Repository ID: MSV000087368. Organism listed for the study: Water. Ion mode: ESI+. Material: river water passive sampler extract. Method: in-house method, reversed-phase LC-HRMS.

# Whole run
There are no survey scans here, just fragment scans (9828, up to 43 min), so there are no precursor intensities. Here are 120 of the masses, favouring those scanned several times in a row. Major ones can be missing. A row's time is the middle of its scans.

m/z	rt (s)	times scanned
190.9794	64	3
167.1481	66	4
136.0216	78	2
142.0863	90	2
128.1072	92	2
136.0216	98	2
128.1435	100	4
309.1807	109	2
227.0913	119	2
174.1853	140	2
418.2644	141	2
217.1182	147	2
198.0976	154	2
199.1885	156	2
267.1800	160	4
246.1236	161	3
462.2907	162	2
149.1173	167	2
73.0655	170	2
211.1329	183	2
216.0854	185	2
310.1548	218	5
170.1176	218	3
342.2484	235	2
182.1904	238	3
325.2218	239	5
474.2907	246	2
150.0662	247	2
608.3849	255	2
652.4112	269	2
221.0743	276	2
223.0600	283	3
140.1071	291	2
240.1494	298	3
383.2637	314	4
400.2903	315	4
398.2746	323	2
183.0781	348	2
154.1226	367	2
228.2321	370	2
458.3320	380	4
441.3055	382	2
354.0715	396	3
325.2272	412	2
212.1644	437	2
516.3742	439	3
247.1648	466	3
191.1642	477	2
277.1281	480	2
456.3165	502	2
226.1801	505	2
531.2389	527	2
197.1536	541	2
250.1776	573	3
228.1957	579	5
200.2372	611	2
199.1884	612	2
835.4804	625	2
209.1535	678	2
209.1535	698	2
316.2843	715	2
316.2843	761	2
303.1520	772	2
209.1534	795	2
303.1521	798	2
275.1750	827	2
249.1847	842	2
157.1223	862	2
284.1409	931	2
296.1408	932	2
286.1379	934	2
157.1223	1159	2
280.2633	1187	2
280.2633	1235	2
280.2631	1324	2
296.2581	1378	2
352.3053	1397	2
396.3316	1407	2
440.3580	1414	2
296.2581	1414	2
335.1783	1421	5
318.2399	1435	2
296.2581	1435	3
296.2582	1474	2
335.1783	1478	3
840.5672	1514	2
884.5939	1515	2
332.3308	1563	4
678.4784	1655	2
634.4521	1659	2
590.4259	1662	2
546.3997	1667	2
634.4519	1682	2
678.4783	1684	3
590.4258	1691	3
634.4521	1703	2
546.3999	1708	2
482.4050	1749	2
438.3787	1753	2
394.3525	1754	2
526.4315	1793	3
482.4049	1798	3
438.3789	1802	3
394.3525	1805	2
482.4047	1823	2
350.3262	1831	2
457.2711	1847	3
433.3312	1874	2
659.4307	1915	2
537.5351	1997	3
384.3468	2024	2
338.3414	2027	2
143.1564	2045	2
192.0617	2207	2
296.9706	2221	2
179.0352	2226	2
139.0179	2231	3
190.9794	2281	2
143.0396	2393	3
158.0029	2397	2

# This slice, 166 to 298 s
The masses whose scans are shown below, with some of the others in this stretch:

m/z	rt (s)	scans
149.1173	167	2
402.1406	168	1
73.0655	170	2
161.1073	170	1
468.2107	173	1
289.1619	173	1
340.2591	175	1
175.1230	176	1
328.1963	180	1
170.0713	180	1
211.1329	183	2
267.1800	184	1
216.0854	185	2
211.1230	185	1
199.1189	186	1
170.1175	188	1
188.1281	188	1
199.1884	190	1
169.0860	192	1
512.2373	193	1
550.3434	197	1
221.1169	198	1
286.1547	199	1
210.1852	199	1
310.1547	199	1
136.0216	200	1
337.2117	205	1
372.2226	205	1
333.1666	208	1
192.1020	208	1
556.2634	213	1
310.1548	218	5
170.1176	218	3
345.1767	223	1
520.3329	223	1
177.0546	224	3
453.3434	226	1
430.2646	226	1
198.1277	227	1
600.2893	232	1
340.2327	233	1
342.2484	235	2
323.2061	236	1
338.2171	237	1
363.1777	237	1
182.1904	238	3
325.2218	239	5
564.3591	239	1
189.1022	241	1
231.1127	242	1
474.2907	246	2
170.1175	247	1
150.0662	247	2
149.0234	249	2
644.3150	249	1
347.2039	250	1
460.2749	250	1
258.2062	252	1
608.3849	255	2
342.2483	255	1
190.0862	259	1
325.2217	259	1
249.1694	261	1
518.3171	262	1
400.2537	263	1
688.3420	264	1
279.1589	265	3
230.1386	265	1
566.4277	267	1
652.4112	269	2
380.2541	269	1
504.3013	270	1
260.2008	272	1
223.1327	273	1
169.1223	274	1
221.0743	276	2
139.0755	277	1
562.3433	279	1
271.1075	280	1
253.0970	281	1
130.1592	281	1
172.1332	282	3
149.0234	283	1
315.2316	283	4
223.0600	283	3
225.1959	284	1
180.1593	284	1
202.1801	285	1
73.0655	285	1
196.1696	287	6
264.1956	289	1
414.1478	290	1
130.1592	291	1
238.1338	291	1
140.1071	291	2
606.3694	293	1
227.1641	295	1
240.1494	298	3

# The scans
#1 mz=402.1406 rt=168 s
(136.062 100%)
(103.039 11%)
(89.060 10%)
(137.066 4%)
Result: Ion C18H20N5O6+, likely [M+H]+ of C18H19N5O6; structure open.
Possible structures for C18H19N5O6 [M+H]+ (probability): Nc1ncnc2c1ncn2C1OC(COC(=O)Cc2ccc(O)cc2)C(O)C1O 0.34 | COc1ccc(C(=O)OCC2OC(n3cnc4c(N)ncnc43)C(O)C2O)cc1 0.07 | Nc1ncnc2c1ncn2C1OC(COC(=O)Cc2cccc(O)c2)C(O)C1O 0.06 | Nc1ncnc2c1ncn2C1OC(COC(=O)Cc2ccccc2O)C(O)C1O 0.04 | OCC1OC(n2cnc3c(NC4COc5ccccc5O4)ncnc32)C(O)C1O 0.04 | not listed 0.45
Peak assignments: 89.060 C4H9O2+ | 103.039 C4H7O3+ | 136.062 C5H6N5+

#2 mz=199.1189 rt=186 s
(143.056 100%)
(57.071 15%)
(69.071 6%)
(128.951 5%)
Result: Ion formula probably C8H15N4O2+. The call may need more than this one scan.
Peak assignments: 57.071 C4H9+ | 69.071 C5H9+ | 143.056 C4H7N4O2+ (loss of C4H8)

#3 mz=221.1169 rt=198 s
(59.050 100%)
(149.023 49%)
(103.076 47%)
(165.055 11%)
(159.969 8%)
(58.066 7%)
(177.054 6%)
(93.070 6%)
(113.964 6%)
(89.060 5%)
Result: Ion C13H17O3+, likely [M+H]+ of C13H16O3; structure open.
Peak assignments: 59.050 C3H7O+ | 93.070 C7H9+ | 103.076 C5H11O2+ | 149.023 C8H5O3+ (loss of C5H12) | 165.055 C9H9O3+ (loss of C4H8) | 177.054 C10H9O3+ (loss of C3H8)

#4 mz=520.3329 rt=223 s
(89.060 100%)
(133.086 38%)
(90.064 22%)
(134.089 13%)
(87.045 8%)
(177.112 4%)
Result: Neutral formula C22H46O12 ([M+NH4]+); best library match undecaethylene glycol, SMILES OCCOCCOCCOCCOCCOCCOCCOCCOCCOCCOCCO. Belongs to Organic oxygen compounds / Organooxygen compounds.
Peak assignments: 87.045 C4H7O2+ | 89.060 C4H9O2+ | 133.086 C6H13O3+ | 177.112 C8H17O4+

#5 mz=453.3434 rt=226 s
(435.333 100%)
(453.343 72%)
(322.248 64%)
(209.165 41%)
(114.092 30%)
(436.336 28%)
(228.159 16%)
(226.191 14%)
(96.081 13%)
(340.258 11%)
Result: Ion formula C24H45N4O4+; adduct and structure open.
Peak assignments: 96.081 C6H10N+ | 114.092 C6H12NO+ | 209.165 C12H21N2O+ | 226.191 C12H24N3O+ | 228.159 C12H22NO3+ | 322.248 C18H32N3O2+ | 435.333 C24H43N4O3+ (loss of H2O) | 453.343 precursor

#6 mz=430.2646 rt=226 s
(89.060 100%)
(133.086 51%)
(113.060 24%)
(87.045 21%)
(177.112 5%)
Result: Ion C18H40NO10+, likely [M+NH4]+ of C18H36O10; structure open.
Possible structures for C18H36O10 [M+NH4]+ (probability): COC(=O)CCOCCOCCOCCOCCOCCOCCOCCO 0.10 | O=C(O)CCCOCCOCCOCCOCCOCCOCCOCCO (in silico) 0.06 | CC(=O)C(O)COCCOCCOCCOCCOCCOCCOCCO (in silico) 0.03 | not listed 0.81
Peak assignments: 87.045 C4H7O2+ | 89.060 C4H9O2+ | 113.060 C6H9O2+ | 133.086 C6H13O3+ | 177.112 C8H17O4+

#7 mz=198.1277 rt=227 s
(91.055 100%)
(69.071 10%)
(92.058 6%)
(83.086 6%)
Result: Ion formula C14H16N+; adduct and structure open. Class: Benzene and substituted derivatives.
Peak assignments: 69.071 C5H9+ | 83.086 C6H11+ | 91.055 C7H7+

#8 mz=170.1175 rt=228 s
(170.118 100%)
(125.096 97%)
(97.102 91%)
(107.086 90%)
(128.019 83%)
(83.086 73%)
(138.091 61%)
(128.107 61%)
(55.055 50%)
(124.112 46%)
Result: Ion formula C9H16NO2+; adduct and structure open.
Peak assignments: 55.055 C4H7+ | 83.086 C6H11+ (loss of C3H5NO2) | 97.102 C7H13+ (loss of C2H3NO2) | 107.086 C8H11+ (loss of CH5NO2) | 124.112 C8H14N+ (loss of CH2O2) | 125.096 C8H13O+ (loss of CH3NO) | 128.107 C7H14NO+ (loss of C2H2O) | 138.091 C8H12NO+ (loss of CH4O) | 170.118 precursor

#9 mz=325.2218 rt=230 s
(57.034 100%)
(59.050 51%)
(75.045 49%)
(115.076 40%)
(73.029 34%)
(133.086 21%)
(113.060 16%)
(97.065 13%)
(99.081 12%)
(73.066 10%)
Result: Ion C15H33O7+, likely [M+H]+ of C15H32O7; structure open.
Possible structures for C15H32O7 [M+H]+ (probability): CC(O)COCC(COCC(C)OCC(C)O)OCC(C)O 0.12 | CC(O)COC(C)COCC(O)COC(C)COC(C)CO 0.05 | not listed 0.83
Peak assignments: 57.034 C3H5O+ | 59.050 C3H7O+ | 73.029 C3H5O2+ | 73.066 C4H9O+ | 75.045 C3H7O2+ | 97.065 C6H9O+ | 99.081 C6H11O+ | 113.060 C6H9O2+ | 115.076 C6H11O2+ | 133.086 C6H13O3+

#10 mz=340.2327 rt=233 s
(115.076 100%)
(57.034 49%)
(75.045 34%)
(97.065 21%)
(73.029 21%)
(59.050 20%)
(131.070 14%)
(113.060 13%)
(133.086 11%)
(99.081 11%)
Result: Ion C15H34NO7+, likely [M+NH4]+ of C15H30O7; structure open.
Peak assignments: 57.034 C3H5O+ | 59.050 C3H7O+ | 73.029 C3H5O2+ | 75.045 C3H7O2+ | 97.065 C6H9O+ | 99.081 C6H11O+ | 113.060 C6H9O2+ | 115.076 C6H11O2+ | 131.070 C6H11O3+ | 133.086 C6H13O3+

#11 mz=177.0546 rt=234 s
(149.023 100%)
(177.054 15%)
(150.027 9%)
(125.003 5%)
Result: Monoethyl phthalate, CCOC(=O)c1ccccc1C(=O)O or a close isomer (C10H10O4, [M+H-H2O]+).
Possible structures for C10H10O4 [M+H-H2O]+ (probability): Monoethyl phthalate, CCOC(=O)c1ccccc1C(=O)O 0.46 | not listed 0.54
Peak assignments: 149.023 C8H5O3+ (loss of C2H4) | 177.054 precursor

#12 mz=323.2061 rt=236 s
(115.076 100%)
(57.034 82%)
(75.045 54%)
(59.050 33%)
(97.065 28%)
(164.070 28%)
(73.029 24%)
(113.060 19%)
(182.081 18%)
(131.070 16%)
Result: Comes out with scan 10, and together they fit one molecule, C15H30O7, as [M+NH4]+ there and [M+H]+ here. So this ion is probably C15H31O7+.
Peak assignments: 57.034 C3H5O+ | 59.050 C3H7O+ | 73.029 C3H5O2+ | 75.045 C3H7O2+ | 97.065 C6H9O+ | 113.060 C6H9O2+ | 115.076 C6H11O2+ | 131.070 C6H11O3+

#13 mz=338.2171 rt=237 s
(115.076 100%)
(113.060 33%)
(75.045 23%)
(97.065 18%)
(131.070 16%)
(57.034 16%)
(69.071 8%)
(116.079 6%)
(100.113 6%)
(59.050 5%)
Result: Ion C15H32NO7+, likely [M+NH4]+ of C15H28O7; structure open.
Possible structures for C15H28O7 [M+NH4]+ (probability): 1,3-bis[(2,2-dimethyl-1,3-dioxan-5-yl)oxy]propan-2-ol, CC1(C)OCC(OCC(O)COC2COC(C)(C)OC2)CO1 0.10 | 1,3-bis[(2,2-dimethyl-1,3-dioxolan-4-yl)methoxy]propan-2-ol, CC1(C)OCC(COCC(O)COCC2COC(C)(C)O2)O1 0.08 | not listed 0.82
Peak assignments: 57.034 C3H5O+ | 59.050 C3H7O+ | 69.071 C5H9+ | 75.045 C3H7O2+ | 97.065 C6H9O+ | 113.060 C6H9O2+ | 115.076 C6H11O2+ | 131.070 C6H11O3+

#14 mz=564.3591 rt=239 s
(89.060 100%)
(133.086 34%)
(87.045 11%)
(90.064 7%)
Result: C24H50O13, seen as [M+NH4]+; assigned to dodecaethylene glycol, OCCOCCOCCOCCOCCOCCOCCOCCOCCOCCOCCOCCO. Class: Organooxygen compounds.
Possible structures for C24H50O13 [M+NH4]+ (probability): dodecaethylene glycol, OCCOCCOCCOCCOCCOCCOCCOCCOCCOCCOCCOCCO 0.96 | not listed 0.04
Peak assignments: 87.045 C4H7O2+ | 89.060 C4H9O2+ | 133.086 C6H13O3+

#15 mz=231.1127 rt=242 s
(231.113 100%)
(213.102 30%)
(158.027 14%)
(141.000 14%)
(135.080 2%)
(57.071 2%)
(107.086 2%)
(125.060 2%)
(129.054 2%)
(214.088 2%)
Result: Ion formula probably C13H15N2O2+.
Peak assignments: 57.071 C4H9+ | 107.086 C8H11+ | 125.060 C7H9O2+ | 135.080 C9H11O+ (loss of C4H4N2O) | 213.102 C13H13N2O+ (loss of H2O) | 231.113 precursor

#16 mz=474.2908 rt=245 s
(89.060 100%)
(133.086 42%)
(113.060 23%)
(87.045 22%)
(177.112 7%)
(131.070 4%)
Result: Ion C20H44NO11+, likely [M+NH4]+ of C20H40O11; structure open.
Possible structures for C20H40O11 [M+NH4]+ (probability): O=C(O)CCCOCCOCCOCCOCCOCCOCCOCCOCCO (in silico) 0.07 | COC(=O)CCOCCOCCOCCOCCOCCOCCOCCOCCO 0.06 | not listed 0.87
Peak assignments: 87.045 C4H7O2+ | 89.060 C4H9O2+ | 113.060 C6H9O2+ | 131.070 C6H11O3+ | 133.086 C6H13O3+ | 177.112 C8H17O4+

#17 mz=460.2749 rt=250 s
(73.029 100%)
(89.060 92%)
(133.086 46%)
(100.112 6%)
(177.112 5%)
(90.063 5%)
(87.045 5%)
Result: Ion C19H42NO11+, likely [M+NH4]+ of C19H38O11; structure open. Class: Carboxylic acids and derivatives.
Possible structures for C19H38O11 [M+NH4]+ (probability): O=COCCOCCOCCOCCOCCOCCOCCOCCOCCO (in silico) 0.21 | not listed 0.79
Peak assignments: 73.029 C3H5O2+ | 87.045 C4H7O2+ | 89.060 C4H9O2+ | 133.086 C6H13O3+ | 177.112 C8H17O4+

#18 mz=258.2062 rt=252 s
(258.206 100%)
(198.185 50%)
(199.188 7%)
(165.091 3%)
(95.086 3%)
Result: Ion formula C14H28NO3+; adduct and structure open.
Possible structures for C14H27NO3 [M+H]+ (probability): 12-acetamidododecanoic acid, CC(=O)NCCCCCCCCCCCC(=O)O 0.11 | CCCCCC1CCCC(CC(=O)O)N1CCO 0.10 | not listed 0.79
Peak assignments: 95.086 C7H11+ | 198.185 C12H24NO+ (loss of C2H4O2) | 258.206 precursor

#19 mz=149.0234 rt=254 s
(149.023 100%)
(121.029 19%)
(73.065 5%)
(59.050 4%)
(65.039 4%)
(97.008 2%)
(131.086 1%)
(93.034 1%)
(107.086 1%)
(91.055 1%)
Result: Ion formula C8H5O3+; adduct and structure open. Possibly formed in the source.
Peak assignments: 65.039 C5H5+ (loss of C3O3) | 93.034 C6H5O+ (loss of C2O2) | 121.029 C7H5O2+ (loss of CO) | 149.023 precursor

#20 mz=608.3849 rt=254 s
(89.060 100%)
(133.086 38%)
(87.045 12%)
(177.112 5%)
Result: C26H54O14, seen as [M+NH4]+; assigned to HO-PEG13-OH, OCCOCCOCCOCCOCCOCCOCCOCCOCCOCCOCCOCCOCCO. Class: Organooxygen compounds.
Possible structures for C26H54O14 [M+NH4]+ (probability): HO-PEG13-OH, OCCOCCOCCOCCOCCOCCOCCOCCOCCOCCOCCOCCOCCO 0.97 | not listed 0.03
Peak assignments: 87.045 C4H7O2+ | 89.060 C4H9O2+ | 133.086 C6H13O3+ | 177.112 C8H17O4+

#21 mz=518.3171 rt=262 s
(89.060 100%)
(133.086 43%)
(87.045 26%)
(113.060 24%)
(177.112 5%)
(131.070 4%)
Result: Ion C22H48NO12+, likely [M+NH4]+ of C22H44O12; structure open.
Possible structures (probability): COC(=O)CCOCCOCCOCCOCCOCCOCCOCCOCCOCCO as [M+NH4]+ 0.10 | OCCOCCOCCOCCOCCOC=COCCOCCOCCOCCOCCO as [M+NH4]+ (in silico) 0.07 | NOCCOCCOCCOCCOCCOCCOCCOCCOCCOCCOCCO as [M+H]+ 0.03 | not listed 0.80
Peak assignments: 87.045 C4H7O2+ | 89.060 C4H9O2+ | 113.060 C6H9O2+ | 131.070 C6H11O3+ | 133.086 C6H13O3+ | 177.112 C8H17O4+

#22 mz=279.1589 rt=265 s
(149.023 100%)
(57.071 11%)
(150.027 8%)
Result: Ion C16H23O4+, likely [M+H]+ of C16H22O4; structure open. Class: Benzene and substituted derivatives.
Peak assignments: 57.071 C4H9+ | 149.023 C8H5O3+

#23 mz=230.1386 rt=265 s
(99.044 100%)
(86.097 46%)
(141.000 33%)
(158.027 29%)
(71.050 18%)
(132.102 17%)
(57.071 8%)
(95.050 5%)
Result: Ion C11H20NO4+, likely [M+H]+ of C11H19NO4; structure open. Class: Carboxylic acids and derivatives.
Possible structures for C11H19NO4 [M+H]+ (probability): 4-methyl-2-(4-oxopentanoylamino)pentanoic acid, CC(=O)CCC(=O)NC(CC(C)C)C(=O)O 0.35 | not listed 0.65
Peak assignments: 57.071 C4H9+ | 71.050 C4H7O+ | 86.097 C5H12N+ | 95.050 C6H7O+ | 99.044 C5H7O2+ | 132.102 C6H14NO2+ (loss of C5H6O2)

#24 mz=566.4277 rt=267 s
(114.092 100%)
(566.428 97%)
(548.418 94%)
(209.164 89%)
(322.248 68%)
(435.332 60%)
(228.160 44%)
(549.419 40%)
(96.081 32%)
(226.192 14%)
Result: Tentatively O=C1CCCCCNC(=O)CCCCCNC(=O)CCCCCNC(=O)CCCCCNC(=O)CCCCCN1 (C30H55N5O5, [M+H]+).
Possible structures for C30H55N5O5 [M+H]+ (probability): O=C1CCCCCNC(=O)CCCCCNC(=O)CCCCCNC(=O)CCCCCNC(=O)CCCCCN1 0.56 | not listed 0.44
Peak assignments: 96.081 C6H10N+ | 114.092 C6H12NO+ | 209.164 C12H21N2O+ | 226.192 C12H24N3O+ | 228.160 C12H22NO3+ | 322.248 C18H32N3O2+ | 435.332 C24H43N4O3+ | 548.418 C30H54N5O4+ (loss of H2O) | 566.428 precursor

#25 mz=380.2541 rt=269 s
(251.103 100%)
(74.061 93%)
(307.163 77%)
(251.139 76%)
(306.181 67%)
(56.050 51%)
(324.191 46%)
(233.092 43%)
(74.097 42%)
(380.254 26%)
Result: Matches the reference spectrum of Celiprolol. Formula C20H33N3O4, ion [M+H]+, structure N(C(=O)N(CC)CC)c1ccc(OCC(O)CNC(C)(C)C)c(C(C)=O)c1. Belongs to Organic oxygen compounds > Organooxygen compounds.
Peak assignments: 56.050 C3H6N+ | 74.061 C3H8NO+ | 74.097 C4H12N+ | 251.103 C12H15N2O4+ | 251.139 C13H19N2O3+ | 306.181 C16H24N3O3+ (loss of C4H10O) | 324.191 C16H26N3O4+ (loss of C4H8) | 380.254 precursor

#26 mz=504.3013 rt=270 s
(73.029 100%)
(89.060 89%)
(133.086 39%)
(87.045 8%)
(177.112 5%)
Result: Ion C21H46NO12+, likely [M+NH4]+ of C21H42O12; structure open. Class: Carboxylic acids and derivatives.
Peak assignments: 73.029 C3H5O2+ | 87.045 C4H7O2+ | 89.060 C4H9O2+ | 133.086 C6H13O3+ | 177.112 C8H17O4+

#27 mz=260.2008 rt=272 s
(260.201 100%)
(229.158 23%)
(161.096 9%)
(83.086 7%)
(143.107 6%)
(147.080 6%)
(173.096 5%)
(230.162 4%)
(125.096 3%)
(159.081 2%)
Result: Ion formula C17H26NO+; adduct and structure open.
Peak assignments: 83.086 C6H11+ | 125.096 C8H13O+ | 147.080 C10H11O+ | 159.081 C11H11O+ | 161.096 C11H13O+ (loss of C6H13N) | 173.096 C12H13O+ (loss of C5H13N) | 229.158 C16H21O+ (loss of CH5N) | 260.201 precursor

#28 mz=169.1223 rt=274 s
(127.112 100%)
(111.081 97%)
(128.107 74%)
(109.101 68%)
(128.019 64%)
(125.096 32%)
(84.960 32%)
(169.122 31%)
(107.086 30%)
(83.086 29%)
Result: Ion C10H17O2+, likely [M+H]+ of C10H16O2; structure open.
Peak assignments: 83.086 C6H11+ (loss of C4H6O2) | 107.086 C8H11+ (loss of C2H6O2) | 109.101 C8H13+ (loss of C2H4O2) | 111.081 C7H11O+ (loss of C3H6O) | 125.096 C8H13O+ (loss of C2H4O) | 127.112 C8H15O+ (loss of C2H2O) | 169.122 precursor

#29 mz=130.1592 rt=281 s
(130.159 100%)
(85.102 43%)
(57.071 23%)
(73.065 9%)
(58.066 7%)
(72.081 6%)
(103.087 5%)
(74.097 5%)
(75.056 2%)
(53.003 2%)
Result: Ion formula C8H20N+; adduct and structure open. Class: Organonitrogen compounds.
Peak assignments: 57.071 C4H9+ (loss of C4H11N) | 58.066 C3H8N+ (loss of C5H12) | 72.081 C4H10N+ (loss of C4H10) | 74.097 C4H12N+ (loss of C4H8) | 85.102 C6H13+ (loss of C2H7N) | 130.159 precursor

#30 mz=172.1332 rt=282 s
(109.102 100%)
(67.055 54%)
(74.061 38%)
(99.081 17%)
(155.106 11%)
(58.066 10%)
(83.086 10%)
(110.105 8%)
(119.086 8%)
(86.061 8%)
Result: Ion formula C9H18NO2+; adduct and structure open.
Peak assignments: 67.055 C5H7+ | 83.086 C6H11+ (loss of C3H7NO2) | 99.081 C6H11O+ (loss of C3H7NO) | 109.102 C8H13+ (loss of CH5NO2) | 119.086 C9H11+ (loss of 2 H2O + NH3) | 155.106 C9H15O2+ (loss of NH3)

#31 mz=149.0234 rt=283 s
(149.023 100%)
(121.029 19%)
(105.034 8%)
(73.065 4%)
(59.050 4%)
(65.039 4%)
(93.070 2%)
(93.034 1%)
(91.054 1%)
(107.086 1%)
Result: Ion formula C8H5O3+; adduct and structure open. Possibly formed in the source.
Peak assignments: 65.039 C5H5+ (loss of C3O3) | 93.034 C6H5O+ (loss of C2O2) | 105.034 C7H5O+ (loss of CO2) | 121.029 C7H5O2+ (loss of CO) | 149.023 precursor

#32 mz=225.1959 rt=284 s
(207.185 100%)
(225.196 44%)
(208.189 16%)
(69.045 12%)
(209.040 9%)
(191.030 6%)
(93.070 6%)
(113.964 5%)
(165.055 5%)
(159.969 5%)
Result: Ion C13H25N2O+, likely [M+H]+ of C13H24N2O; structure open.
Possible structures for C13H24N2O [M+H]+ (probability): 1-(1H-imidazol-2-yl)decan-1-ol, CCCCCCCCCC(O)c1ncc[nH]1 0.36 | 1-(1H-imidazol-2-yl)decan-2-ol, CCCCCCCCC(O)Cc1ncc[nH]1 0.12 | CCCCCCCCCC(O)c1cnc[nH]1 (in silico) 0.04 | not listed 0.48
Peak assignments: 69.045 C3H5N2+ | 93.070 C7H9+ | 207.185 C13H23N2+ (loss of H2O) | 225.196 precursor

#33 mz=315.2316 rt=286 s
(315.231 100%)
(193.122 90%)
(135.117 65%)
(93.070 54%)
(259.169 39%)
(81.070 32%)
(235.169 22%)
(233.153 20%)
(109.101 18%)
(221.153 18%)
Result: Ion C21H31O2+, likely [M+H]+ of C21H30O2; structure open.
Possible structures for C21H30O2 [M+H]+ (probability): delta9-Tetrahydrocannabinol, CCCCCc1cc(O)c2c(c1)OC(C)(C)C1CCC(C)=CC21 0.21 | Cannabidiol, C=C(C)C1CCC(C)=CC1c1c(O)cc(CCCCC)cc1O 0.19 | Isotetrahydrocannabinol, C=C(C)C1CCC2(C)CC1c1c(O)cc(CCCCC)cc1O2 0.04 | C=C(C)C1CCC=C(C)C1c1c(O)cc(CCCCC)cc1O 0.04 | CC=CC1CCC(C)=CC1c1c(O)cc(CCCCC)cc1O 0.04 | not listed 0.48
Peak assignments: 81.070 C6H9+ | 93.070 C7H9+ | 109.101 C8H13+ | 135.117 C10H15+ | 193.122 C12H17O2+ | 221.153 C14H21O2+ (loss of C7H10) | 233.153 C15H21O2+ (loss of C6H10) | 235.169 C15H23O2+ (loss of C6H8) | 259.169 C17H23O2+ (loss of C4H8) | 315.231 precursor

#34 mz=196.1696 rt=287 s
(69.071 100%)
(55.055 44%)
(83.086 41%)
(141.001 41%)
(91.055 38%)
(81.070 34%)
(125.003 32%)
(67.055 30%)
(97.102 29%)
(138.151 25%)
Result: Ion formula C12H22NO+; adduct and structure open.
Peak assignments: 55.055 C4H7+ | 67.055 C5H7+ | 69.071 C5H9+ | 81.070 C6H9+ | 83.086 C6H11+ | 91.055 C7H7+ | 97.102 C7H13+ (loss of C5H9NO)

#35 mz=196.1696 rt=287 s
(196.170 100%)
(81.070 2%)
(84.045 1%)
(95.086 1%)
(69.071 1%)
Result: Ion formula C12H22NO+; adduct and structure open.
Peak assignments: 69.071 C5H9+ | 81.070 C6H9+ | 84.045 C4H6NO+ | 95.086 C7H11+ | 196.170 precursor

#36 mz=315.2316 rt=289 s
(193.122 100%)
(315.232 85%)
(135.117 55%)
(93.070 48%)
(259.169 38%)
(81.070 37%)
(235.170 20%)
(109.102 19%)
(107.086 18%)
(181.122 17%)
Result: Ion C21H31O2+, likely [M+H]+ of C21H30O2; structure open.
Possible structures for C21H30O2 [M+H]+ (probability): delta9-Tetrahydrocannabinol, CCCCCc1cc(O)c2c(c1)OC(C)(C)C1CCC(C)=CC21 0.21 | Cannabidiol, C=C(C)C1CCC(C)=CC1c1c(O)cc(CCCCC)cc1O 0.19 | Isotetrahydrocannabinol, C=C(C)C1CCC2(C)CC1c1c(O)cc(CCCCC)cc1O2 0.04 | C=C(C)C1CCC=C(C)C1c1c(O)cc(CCCCC)cc1O 0.04 | CC=CC1CCC(C)=CC1c1c(O)cc(CCCCC)cc1O 0.04 | not listed 0.48
Peak assignments: 81.070 C6H9+ | 93.070 C7H9+ | 107.086 C8H11+ | 109.102 C8H13+ | 135.117 C10H15+ | 181.122 C11H17O2+ | 193.122 C12H17O2+ | 235.170 C15H23O2+ (loss of C6H8) | 259.169 C17H23O2+ (loss of C4H8) | 315.232 precursor

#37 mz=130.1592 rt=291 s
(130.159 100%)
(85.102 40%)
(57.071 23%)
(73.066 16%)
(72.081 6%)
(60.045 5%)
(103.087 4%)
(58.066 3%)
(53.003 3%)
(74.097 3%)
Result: Ion formula C8H20N+; adduct and structure open. Class: Organonitrogen compounds.
Peak assignments: 57.071 C4H9+ (loss of C4H11N) | 58.066 C3H8N+ (loss of C5H12) | 72.081 C4H10N+ (loss of C4H10) | 74.097 C4H12N+ (loss of C4H8) | 85.102 C6H13+ (loss of C2H7N) | 130.159 precursor

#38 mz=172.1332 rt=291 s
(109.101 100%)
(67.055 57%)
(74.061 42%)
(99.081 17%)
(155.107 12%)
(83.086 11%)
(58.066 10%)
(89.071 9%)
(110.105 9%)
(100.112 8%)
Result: Ion formula C9H18NO2+; adduct and structure open.
Peak assignments: 67.055 C5H7+ | 83.086 C6H11+ (loss of C3H7NO2) | 99.081 C6H11O+ (loss of C3H7NO) | 109.101 C8H13+ (loss of CH5NO2) | 155.107 C9H15O2+ (loss of NH3)

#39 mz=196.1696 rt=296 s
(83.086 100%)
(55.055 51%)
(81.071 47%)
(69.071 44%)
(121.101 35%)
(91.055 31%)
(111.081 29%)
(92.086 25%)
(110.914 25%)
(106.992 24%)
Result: Ion formula C12H22NO+; adduct and structure open.
Peak assignments: 55.055 C4H7+ | 69.071 C5H9+ | 81.071 C6H9+ | 83.086 C6H11+ | 91.055 C7H7+ | 111.081 C7H11O+ (loss of C5H11N) | 121.101 C9H13+ (loss of C3H9NO)

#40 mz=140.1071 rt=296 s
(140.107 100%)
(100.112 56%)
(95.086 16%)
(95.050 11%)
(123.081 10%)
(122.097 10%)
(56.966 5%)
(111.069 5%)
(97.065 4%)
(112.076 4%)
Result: Ion formula C8H14NO+; adduct and structure open.
Peak assignments: 95.050 C6H7O+ (loss of C2H7N) | 95.086 C7H11+ (loss of CH3NO) | 97.065 C6H9O+ (loss of C2H5N) | 112.076 C6H10NO+ (loss of C2H4) | 122.097 C8H12N+ (loss of H2O) | 123.081 C8H11O+ (loss of NH3) | 140.107 precursor

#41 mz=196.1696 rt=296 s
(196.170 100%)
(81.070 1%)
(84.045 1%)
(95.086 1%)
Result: Ion formula C12H22NO+; adduct and structure open.
Peak assignments: 81.070 C6H9+ | 84.045 C4H6NO+ | 95.086 C7H11+ | 196.170 precursor

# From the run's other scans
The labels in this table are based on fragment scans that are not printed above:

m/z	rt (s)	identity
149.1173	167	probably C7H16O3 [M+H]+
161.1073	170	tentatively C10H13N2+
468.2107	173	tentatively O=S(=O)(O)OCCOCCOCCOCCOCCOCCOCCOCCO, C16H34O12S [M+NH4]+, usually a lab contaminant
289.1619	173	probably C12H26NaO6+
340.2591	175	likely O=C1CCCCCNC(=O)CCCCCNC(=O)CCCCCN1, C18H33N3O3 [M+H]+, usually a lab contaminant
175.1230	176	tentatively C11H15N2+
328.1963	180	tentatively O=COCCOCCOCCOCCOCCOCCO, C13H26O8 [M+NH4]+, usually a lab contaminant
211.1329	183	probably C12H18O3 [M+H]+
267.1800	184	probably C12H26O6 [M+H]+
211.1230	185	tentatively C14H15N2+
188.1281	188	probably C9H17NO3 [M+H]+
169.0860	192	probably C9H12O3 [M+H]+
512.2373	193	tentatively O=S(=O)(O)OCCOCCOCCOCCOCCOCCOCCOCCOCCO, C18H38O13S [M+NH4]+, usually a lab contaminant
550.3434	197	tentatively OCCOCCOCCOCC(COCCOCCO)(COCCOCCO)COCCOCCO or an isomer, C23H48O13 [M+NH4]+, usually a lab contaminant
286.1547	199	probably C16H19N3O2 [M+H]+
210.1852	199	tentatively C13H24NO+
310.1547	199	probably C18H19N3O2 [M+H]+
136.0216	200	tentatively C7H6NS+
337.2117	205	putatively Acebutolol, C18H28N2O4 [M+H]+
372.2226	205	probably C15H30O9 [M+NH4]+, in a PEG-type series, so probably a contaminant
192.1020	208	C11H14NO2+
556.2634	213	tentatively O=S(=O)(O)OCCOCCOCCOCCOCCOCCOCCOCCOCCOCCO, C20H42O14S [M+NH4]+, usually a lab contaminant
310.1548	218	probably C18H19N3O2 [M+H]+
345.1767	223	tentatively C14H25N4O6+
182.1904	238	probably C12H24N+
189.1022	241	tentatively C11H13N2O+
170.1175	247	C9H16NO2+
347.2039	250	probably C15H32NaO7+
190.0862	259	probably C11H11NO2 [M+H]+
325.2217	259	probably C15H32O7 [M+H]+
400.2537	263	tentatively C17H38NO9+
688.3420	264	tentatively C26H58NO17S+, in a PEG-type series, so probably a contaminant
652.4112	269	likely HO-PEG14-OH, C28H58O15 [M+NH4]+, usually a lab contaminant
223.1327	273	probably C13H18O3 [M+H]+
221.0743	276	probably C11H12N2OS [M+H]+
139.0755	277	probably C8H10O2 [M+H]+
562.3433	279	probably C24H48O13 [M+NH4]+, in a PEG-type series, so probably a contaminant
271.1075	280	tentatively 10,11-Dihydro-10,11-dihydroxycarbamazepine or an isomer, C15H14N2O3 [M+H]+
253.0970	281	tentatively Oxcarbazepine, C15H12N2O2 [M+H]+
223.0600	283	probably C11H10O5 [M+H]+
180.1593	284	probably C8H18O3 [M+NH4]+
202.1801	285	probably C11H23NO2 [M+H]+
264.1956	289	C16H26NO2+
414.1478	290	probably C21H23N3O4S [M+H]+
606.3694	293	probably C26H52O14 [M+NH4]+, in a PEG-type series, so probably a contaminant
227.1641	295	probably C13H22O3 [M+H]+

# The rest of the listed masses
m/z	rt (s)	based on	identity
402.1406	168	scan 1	probably C18H19N5O6 [M+H]+
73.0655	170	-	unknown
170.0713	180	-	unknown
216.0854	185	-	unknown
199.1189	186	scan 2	tentatively C8H15N4O2+
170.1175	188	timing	probably [M+H-H2O]+ of the molecule that gives 188.1281 (C9H17NO3)
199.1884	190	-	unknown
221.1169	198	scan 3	probably C13H16O3 [M+H]+
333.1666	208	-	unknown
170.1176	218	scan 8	C9H16NO2+
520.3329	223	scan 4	putatively undecaethylene glycol, C22H46O12 [M+NH4]+, usually a lab contaminant
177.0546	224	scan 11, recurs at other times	Monoethyl phthalate or an isomer, C10H10O4 [M+H-H2O]+, usually a lab contaminant (perhaps background, or a peak's tail)
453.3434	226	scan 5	C24H45N4O4+
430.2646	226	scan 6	probably C18H36O10 [M+NH4]+, in a PEG-type series, so probably a contaminant
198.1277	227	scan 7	C14H16N+
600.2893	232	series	likely a PEG-type polymer or detergent, one of a series 44.026 Da apart in neutral mass
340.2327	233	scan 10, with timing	probably [M+NH4]+ of the molecule that gives 323.2061 (C15H30O7)
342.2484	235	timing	probably [M+NH4]+ of the molecule that gives 325.2218 (C15H32O7)
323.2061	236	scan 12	probably C15H30O7 [M+H]+
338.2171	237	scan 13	probably C15H28O7 [M+NH4]+
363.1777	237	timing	probably [M+K]+ of the molecule that gives 325.2218 (C15H32O7)
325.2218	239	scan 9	probably C15H32O7 [M+H]+
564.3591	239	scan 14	dodecaethylene glycol, C24H50O13 [M+NH4]+, usually a lab contaminant
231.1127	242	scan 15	tentatively C13H15N2O2+
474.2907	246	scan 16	probably C20H40O11 [M+NH4]+, in a PEG-type series, so probably a contaminant
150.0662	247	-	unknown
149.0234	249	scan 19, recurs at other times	C8H5O3+ (perhaps background, or a peak's tail)
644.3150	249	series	likely a PEG-type polymer or detergent, one of a series 44.026 Da apart in neutral mass
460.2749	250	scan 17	probably C19H38O11 [M+NH4]+, in a PEG-type series, so probably a contaminant
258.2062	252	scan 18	C14H28NO3+
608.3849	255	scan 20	HO-PEG13-OH, C26H54O14 [M+NH4]+, usually a lab contaminant
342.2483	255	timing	probably [M+NH4]+ of the molecule that gives 325.2217 (C15H32O7)
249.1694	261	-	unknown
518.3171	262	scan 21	probably C22H44O12 [M+NH4]+, in a PEG-type series, so probably a contaminant
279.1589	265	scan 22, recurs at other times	probably C16H22O4 [M+H]+ (perhaps background, or a peak's tail)
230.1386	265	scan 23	probably C11H19NO4 [M+H]+
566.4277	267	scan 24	tentatively O=C1CCCCCNC(=O)CCCCCNC(=O)CCCCCNC(=O)CCCCCNC(=O)CCCCCN1, C30H55N5O5 [M+H]+, usually a lab contaminant
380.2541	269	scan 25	putatively Celiprolol, C20H33N3O4 [M+H]+
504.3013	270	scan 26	probably C21H42O12 [M+NH4]+, in a PEG-type series, so probably a contaminant
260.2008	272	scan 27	C17H26NO+
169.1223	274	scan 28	probably C10H16O2 [M+H]+
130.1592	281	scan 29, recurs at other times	C8H20N+ (perhaps background, or a peak's tail)
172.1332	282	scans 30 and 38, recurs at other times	C9H18NO2+ (perhaps background, or a peak's tail)
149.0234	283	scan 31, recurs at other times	C8H5O3+ (perhaps background, or a peak's tail)
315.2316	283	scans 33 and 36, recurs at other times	probably C21H30O2 [M+H]+ (perhaps background, or a peak's tail)
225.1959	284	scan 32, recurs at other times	probably C13H24N2O [M+H]+ (perhaps background, or a peak's tail)
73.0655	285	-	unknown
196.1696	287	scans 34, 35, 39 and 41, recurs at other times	C12H22NO+ (perhaps background, or a peak's tail)
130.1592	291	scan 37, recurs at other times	C8H20N+ (perhaps background, or a peak's tail)
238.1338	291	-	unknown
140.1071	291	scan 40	C8H14NO+
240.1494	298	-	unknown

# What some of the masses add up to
- At 188 s, 2 masses probably come from one molecule, C9H17NO3: 188.1281 [M+H]+ and 170.1175 [M+H-H2O]+.
- At 236 s, 2 masses probably come from one molecule, C15H30O7: 323.2061 [M+H]+ and 340.2327 [M+NH4]+.
- At 239 s, 3 masses probably come from one molecule, C15H32O7: 325.2218 [M+H]+, 342.2484 [M+NH4]+ and 363.1777 [M+K]+.
- At 259 s, 2 masses probably come from one molecule, C15H32O7: 325.2217 [M+H]+ and 342.2483 [M+NH4]+.